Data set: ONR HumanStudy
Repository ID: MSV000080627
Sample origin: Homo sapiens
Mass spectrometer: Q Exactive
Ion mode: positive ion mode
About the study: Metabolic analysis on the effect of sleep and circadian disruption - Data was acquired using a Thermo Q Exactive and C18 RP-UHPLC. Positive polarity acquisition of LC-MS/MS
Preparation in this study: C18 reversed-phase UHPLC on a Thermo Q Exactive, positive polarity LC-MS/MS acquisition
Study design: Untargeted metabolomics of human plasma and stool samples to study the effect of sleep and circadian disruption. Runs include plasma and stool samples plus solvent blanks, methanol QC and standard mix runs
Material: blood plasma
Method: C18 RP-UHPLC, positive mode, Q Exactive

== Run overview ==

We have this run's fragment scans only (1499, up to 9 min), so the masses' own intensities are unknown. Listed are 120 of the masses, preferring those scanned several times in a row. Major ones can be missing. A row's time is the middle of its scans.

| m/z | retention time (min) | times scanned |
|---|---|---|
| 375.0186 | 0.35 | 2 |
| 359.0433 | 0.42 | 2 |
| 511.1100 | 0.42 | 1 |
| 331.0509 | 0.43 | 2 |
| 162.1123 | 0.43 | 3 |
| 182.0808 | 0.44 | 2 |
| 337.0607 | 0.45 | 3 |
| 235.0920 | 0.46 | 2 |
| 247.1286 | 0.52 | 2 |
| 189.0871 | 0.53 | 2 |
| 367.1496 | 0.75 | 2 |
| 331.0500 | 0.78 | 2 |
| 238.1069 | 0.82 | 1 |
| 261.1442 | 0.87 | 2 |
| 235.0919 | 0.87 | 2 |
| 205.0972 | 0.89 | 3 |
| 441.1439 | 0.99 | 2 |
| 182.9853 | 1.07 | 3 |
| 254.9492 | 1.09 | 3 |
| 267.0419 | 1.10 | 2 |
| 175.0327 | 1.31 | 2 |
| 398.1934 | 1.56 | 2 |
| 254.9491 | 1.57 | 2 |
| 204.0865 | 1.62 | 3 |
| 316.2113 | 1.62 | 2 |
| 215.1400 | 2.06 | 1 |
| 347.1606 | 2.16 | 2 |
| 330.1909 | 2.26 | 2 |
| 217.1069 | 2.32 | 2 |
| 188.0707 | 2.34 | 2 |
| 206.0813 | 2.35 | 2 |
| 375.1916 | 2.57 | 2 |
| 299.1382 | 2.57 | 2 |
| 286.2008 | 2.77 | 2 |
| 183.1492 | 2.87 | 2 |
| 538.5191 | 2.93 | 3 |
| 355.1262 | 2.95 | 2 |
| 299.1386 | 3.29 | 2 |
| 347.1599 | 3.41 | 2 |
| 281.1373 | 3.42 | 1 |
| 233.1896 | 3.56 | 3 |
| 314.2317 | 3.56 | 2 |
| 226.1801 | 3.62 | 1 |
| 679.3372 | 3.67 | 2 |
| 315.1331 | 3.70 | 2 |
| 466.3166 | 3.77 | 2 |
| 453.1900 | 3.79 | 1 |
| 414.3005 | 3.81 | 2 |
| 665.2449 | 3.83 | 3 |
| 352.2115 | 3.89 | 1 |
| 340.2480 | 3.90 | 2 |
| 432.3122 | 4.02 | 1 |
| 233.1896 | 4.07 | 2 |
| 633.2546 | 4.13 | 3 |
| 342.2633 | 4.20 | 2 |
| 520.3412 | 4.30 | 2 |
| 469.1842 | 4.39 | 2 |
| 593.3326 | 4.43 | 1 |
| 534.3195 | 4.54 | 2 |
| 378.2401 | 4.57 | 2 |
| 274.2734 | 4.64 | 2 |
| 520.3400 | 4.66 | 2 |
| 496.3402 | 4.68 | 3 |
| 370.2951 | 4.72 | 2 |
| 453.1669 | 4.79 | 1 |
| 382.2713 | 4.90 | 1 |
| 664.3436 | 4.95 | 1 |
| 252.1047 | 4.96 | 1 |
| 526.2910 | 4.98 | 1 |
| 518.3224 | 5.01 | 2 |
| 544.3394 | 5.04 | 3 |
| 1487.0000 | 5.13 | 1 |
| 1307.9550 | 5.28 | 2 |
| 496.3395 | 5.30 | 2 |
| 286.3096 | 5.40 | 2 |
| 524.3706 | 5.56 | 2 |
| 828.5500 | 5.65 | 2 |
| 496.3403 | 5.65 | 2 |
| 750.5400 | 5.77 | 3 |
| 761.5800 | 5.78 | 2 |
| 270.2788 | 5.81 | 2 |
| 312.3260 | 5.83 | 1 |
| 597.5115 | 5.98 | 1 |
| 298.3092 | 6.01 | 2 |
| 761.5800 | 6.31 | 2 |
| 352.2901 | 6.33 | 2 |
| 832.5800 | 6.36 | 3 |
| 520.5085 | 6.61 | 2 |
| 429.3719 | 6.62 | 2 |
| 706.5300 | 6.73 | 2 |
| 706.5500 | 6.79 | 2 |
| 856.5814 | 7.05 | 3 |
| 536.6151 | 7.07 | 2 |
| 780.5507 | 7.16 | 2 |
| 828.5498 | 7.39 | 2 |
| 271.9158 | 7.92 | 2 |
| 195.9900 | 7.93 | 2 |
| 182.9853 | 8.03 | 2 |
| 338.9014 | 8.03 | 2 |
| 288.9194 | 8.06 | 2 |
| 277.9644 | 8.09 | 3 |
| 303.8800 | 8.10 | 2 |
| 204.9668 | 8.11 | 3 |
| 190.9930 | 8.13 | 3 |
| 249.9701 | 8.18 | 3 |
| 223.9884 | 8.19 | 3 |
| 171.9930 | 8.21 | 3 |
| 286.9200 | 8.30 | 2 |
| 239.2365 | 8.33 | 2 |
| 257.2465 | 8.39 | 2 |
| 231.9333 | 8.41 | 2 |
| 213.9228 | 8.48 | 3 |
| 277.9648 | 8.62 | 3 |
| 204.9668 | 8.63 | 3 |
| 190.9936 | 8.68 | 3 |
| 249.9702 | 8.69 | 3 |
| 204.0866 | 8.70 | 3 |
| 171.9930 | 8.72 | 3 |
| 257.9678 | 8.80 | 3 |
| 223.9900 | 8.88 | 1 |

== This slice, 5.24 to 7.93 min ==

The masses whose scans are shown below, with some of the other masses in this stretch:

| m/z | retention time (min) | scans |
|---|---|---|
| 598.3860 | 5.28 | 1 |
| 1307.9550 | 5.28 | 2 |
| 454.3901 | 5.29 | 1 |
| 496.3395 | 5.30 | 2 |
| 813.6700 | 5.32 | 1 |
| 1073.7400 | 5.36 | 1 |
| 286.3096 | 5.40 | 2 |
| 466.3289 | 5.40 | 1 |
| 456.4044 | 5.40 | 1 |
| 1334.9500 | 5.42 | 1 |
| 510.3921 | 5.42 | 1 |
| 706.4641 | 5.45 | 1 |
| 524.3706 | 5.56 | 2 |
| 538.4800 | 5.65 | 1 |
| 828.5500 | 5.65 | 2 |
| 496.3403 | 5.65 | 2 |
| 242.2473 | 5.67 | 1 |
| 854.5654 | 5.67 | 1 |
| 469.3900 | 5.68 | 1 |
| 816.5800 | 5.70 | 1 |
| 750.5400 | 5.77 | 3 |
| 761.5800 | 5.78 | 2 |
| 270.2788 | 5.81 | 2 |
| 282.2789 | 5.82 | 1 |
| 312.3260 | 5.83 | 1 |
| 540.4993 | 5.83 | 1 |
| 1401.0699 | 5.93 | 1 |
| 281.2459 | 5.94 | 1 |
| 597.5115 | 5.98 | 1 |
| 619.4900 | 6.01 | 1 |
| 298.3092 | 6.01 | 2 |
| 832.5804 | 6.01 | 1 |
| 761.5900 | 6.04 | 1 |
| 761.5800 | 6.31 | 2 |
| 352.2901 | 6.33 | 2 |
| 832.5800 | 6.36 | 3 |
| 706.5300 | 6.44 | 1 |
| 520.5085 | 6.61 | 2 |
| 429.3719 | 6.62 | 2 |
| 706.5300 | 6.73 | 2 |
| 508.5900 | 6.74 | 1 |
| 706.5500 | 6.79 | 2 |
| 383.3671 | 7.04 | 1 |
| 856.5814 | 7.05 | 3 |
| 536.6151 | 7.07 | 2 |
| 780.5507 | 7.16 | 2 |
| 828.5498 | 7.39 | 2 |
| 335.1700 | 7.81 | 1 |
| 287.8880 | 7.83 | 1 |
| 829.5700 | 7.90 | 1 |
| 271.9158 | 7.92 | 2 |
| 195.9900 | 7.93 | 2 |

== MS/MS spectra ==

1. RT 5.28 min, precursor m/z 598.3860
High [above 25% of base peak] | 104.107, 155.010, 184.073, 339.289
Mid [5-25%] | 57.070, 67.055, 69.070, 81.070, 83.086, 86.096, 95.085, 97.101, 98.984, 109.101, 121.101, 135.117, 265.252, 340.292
Fragments are those of a lysophosphatidylcholine. Mass fits LPC 24:5, C32H56NO7P, as [M+H]+.
Peaks: 57.070 C4H9+; 67.055 C5H7+; 69.070 C5H9+; 81.070 C6H9+; 83.086 C6H11+; 86.096 C5H12N+; 95.085 C7H11+; 97.101 C7H13+; 98.984 H4O4P+; 104.107 C5H14NO+; 109.101 C8H13+; 121.101 C9H13+; 135.117 C10H15+; 155.010 C3H8O5P+; 184.073 C5H15NO4P+; 265.252 C18H33O+; 339.289 C21H39O3+

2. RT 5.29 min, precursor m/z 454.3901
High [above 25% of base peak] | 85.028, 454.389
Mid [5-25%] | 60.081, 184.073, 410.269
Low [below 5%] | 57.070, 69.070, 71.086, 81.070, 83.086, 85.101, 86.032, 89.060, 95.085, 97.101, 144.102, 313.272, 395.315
CAR 20:1, C27H51NO4, [M+H]+; acylcarnitine by its class-specific fragments.
Peaks: 60.081 C3H10N+; 85.028 C4H5O2+; 454.389 C27H52NO4+ (precursor)

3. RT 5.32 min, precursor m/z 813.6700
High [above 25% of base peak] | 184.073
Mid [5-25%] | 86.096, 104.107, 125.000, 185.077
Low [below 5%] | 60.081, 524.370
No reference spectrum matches. No confident formula. Low-mass fragments fit 104.107 C5H14NO+, 86.096 C5H12N+.

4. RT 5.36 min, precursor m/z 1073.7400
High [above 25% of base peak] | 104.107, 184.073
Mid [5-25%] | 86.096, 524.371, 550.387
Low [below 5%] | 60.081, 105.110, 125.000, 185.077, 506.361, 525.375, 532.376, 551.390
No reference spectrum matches. No confident formula. Low-mass fragments fit 104.107 C5H14NO+, 86.096 C5H12N+.

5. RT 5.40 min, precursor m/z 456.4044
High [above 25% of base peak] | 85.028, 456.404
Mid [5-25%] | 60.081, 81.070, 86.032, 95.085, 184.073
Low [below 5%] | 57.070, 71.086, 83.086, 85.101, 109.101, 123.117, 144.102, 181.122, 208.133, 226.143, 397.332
CAR 20:0, C27H53NO4, [M+H]+; acylcarnitine by its class-specific fragments. Branching and the place of the chain on the backbone are not determined.
Peaks: 60.081 C3H10N+; 81.070 C6H9+; 85.028 C4H5O2+; 95.085 C7H11+; 226.143 C12H20NO3+; 397.332 C24H45O4+ loss of C3H9N; 456.404 C27H54NO4+ (precursor)

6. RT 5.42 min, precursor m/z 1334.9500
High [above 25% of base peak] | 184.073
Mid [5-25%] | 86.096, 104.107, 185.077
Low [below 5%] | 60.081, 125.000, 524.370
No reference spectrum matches. No confident formula. Low-mass fragments fit 104.107 C5H14NO+, 86.096 C5H12N+.

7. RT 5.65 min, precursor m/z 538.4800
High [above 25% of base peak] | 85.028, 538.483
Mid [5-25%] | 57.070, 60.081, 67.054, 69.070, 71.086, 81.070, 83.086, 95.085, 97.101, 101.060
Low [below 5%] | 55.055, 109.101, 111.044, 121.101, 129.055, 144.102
The ion is C33H64NO4+. Confidence 0.98.
Peaks: 55.055 C4H7+; 57.070 C4H9+; 60.081 C3H10N+; 67.054 C5H7+; 69.070 C5H9+; 71.086 C5H11+; 81.070 C6H9+; 83.086 C6H11+; 85.028 C4H5O2+; 95.085 C7H11+; 97.101 C7H13+; 101.060 C5H9O2+; 109.101 C8H13+; 111.044 C6H7O2+; 121.101 C9H13+; 538.483 C33H64NO4+ (precursor)

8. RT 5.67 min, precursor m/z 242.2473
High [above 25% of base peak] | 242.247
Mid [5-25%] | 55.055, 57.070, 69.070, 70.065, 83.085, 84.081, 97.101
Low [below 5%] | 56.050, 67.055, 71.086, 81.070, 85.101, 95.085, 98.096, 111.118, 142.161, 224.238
The ion is C15H32NO+. Confidence 1.00.
Peaks: 55.055 C4H7+ loss of C11H25NO; 56.050 C3H6N+ loss of C12H26O; 57.070 C4H9+ loss of C11H23NO; 67.055 C5H7+; 69.070 C5H9+ loss of C10H23NO; 70.065 C4H8N+ loss of C11H24O; 71.086 C5H11+ loss of C10H21NO; 81.070 C6H9+; 83.085 C6H11+ loss of C9H21NO; 84.081 C5H10N+ loss of C10H22O; 85.101 C6H13+ loss of C9H19NO; 95.085 C7H11+; 97.101 C7H13+ loss of C8H19NO; 98.096 C6H12N+ loss of C9H20O; 224.238 C15H30N+ loss of H2O; 242.247 C15H32NO+ (precursor)

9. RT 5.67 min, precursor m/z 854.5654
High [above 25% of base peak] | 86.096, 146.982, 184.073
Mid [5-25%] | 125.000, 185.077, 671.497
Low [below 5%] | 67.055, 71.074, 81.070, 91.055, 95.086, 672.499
The ion is C48H82NNaO8P+. Confidence 0.95. Class: Glycerophospholipids. This ion alone may not settle the call.
Peaks: 86.096 C5H12N+; 146.982 C2H5NaO4P+

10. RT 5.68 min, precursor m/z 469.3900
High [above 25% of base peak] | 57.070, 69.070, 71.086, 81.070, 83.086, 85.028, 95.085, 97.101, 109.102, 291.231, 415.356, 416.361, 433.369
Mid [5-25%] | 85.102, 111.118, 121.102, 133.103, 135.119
Ion C28H53O5+; neutral C28H52O5, RDBE 3; structure open.
Peaks: 57.070 C4H9+; 69.070 C5H9+; 71.086 C5H11+; 81.070 C6H9+; 83.086 C6H11+; 85.028 C4H5O2+; 85.102 C6H13+; 95.085 C7H11+; 97.101 C7H13+; 415.356 C28H47O2+ loss of 3 H2O; 433.369 C28H49O3+ loss of 2 H2O

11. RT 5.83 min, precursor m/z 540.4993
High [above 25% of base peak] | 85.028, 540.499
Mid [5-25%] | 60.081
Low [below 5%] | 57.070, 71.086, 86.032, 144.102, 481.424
acylcarnitine; CAR 26:0; C33H65NO4; [M+H]+.
Peaks: 60.081 C3H10N+; 85.028 C4H5O2+; 540.499 C33H66NO4+ (precursor)

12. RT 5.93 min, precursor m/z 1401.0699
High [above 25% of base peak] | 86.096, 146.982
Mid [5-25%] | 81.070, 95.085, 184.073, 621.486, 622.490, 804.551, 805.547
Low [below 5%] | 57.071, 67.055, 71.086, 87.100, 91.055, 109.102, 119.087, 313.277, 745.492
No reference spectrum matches. No confident formula. Low-mass fragments fit 95.085 C7H11+, 86.096 C5H12N+, 81.070 C6H9+.

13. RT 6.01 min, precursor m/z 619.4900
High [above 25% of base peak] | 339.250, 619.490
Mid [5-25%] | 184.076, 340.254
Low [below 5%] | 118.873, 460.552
The ion is C36H68NaO6+. This ion alone may not settle the call. Confidence 0.97.
Peaks: 339.250 C18H36NaO4+; 619.490 C36H68NaO6+ (precursor)

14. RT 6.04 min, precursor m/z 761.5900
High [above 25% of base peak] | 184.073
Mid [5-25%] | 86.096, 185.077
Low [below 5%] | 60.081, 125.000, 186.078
Probably PC 34:1, C42H82NO8P, as [M+H]+. The selected precursor is its M+1 isotope peak. Confidence 0.87.

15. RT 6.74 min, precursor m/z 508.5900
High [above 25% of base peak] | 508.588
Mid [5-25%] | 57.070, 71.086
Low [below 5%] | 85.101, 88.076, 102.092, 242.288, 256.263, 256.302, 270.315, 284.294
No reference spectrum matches. No confident formula. Low-mass fragments fit 102.092 C5H12NO+, 88.076 C4H10NO+, 85.101 C6H13+, 71.086 C5H11+, 57.070 C4H9+.

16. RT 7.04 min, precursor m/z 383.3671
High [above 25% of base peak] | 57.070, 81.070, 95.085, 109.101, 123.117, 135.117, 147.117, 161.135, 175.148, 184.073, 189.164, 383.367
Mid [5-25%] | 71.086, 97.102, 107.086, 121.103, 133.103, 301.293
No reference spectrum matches. No confident formula. Low-mass fragments fit 147.117 C11H15+, 135.117 C10H15+, 123.117 C9H15+, 109.101 C8H13+, 97.102 C7H13+, 95.085 C7H11+, 81.070 C6H9+, 71.086 C5H11+, 57.070 C4H9+.

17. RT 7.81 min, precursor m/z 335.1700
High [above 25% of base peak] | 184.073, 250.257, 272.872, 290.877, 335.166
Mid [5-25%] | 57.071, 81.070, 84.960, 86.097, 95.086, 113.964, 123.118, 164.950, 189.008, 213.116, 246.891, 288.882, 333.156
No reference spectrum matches. No confident formula. Low-mass fragments fit 95.086 C7H11+, 86.097 C5H12N+, 81.070 C6H9+, 57.071 C4H9+.

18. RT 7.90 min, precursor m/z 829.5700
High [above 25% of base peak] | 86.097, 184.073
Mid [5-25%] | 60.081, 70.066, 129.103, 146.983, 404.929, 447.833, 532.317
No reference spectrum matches. No confident formula. Low-mass fragments fit 86.097 C5H12N+, 70.066 C4H8N+, 60.081 C3H10N+.

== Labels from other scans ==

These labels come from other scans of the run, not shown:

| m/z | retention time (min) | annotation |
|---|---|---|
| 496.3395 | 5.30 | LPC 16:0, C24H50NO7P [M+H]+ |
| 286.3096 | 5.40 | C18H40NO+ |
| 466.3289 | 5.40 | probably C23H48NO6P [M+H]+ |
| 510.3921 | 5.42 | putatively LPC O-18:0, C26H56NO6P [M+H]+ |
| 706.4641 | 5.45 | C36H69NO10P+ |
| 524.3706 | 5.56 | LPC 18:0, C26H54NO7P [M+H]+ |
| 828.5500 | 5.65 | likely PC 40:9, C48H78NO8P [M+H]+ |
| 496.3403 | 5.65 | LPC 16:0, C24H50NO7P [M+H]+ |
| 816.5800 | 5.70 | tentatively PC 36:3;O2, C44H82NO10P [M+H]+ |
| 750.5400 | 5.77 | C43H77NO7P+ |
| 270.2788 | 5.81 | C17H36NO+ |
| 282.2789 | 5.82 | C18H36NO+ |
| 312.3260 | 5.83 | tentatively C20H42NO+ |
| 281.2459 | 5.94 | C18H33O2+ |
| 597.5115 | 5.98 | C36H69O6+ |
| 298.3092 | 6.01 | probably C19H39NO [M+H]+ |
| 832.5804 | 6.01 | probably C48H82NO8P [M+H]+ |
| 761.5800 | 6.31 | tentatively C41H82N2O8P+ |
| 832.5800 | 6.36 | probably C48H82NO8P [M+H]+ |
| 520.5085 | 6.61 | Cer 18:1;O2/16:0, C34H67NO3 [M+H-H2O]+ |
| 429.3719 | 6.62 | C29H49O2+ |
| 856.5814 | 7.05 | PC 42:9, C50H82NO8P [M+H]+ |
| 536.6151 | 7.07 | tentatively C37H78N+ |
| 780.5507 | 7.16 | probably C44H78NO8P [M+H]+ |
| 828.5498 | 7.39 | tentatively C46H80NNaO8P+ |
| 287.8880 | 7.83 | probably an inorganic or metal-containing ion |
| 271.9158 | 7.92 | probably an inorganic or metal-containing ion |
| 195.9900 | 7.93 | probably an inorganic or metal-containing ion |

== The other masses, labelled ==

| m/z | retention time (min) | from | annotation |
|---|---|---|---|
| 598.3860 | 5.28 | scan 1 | LPC 24:5, C32H56NO7P [M+H]+ |
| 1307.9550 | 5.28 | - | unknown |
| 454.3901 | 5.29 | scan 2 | CAR 20:1, C27H51NO4 [M+H]+ |
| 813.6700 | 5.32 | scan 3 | unknown |
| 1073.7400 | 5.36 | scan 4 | unknown |
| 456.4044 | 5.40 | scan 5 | CAR 20:0, C27H53NO4 [M+H]+ |
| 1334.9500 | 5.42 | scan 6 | unknown |
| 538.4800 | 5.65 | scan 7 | C33H64NO4+ |
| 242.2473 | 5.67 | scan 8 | C15H32NO+ |
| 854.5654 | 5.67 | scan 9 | probably C48H82NNaO8P+ |
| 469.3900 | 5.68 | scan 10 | C28H53O5+ |
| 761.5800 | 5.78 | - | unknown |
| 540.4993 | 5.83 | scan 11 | CAR 26:0, C33H65NO4 [M+H]+ |
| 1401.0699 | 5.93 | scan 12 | unknown |
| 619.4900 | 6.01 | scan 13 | probably C36H68NaO6+ |
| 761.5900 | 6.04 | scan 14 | perhaps an isotope peak of C42H83NO8P+ |
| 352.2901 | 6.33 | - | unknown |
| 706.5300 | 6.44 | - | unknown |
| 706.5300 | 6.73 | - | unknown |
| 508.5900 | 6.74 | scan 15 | unknown |
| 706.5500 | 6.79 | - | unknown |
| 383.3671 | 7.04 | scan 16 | unknown |
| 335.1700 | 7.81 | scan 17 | unknown |
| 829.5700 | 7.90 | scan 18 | unknown |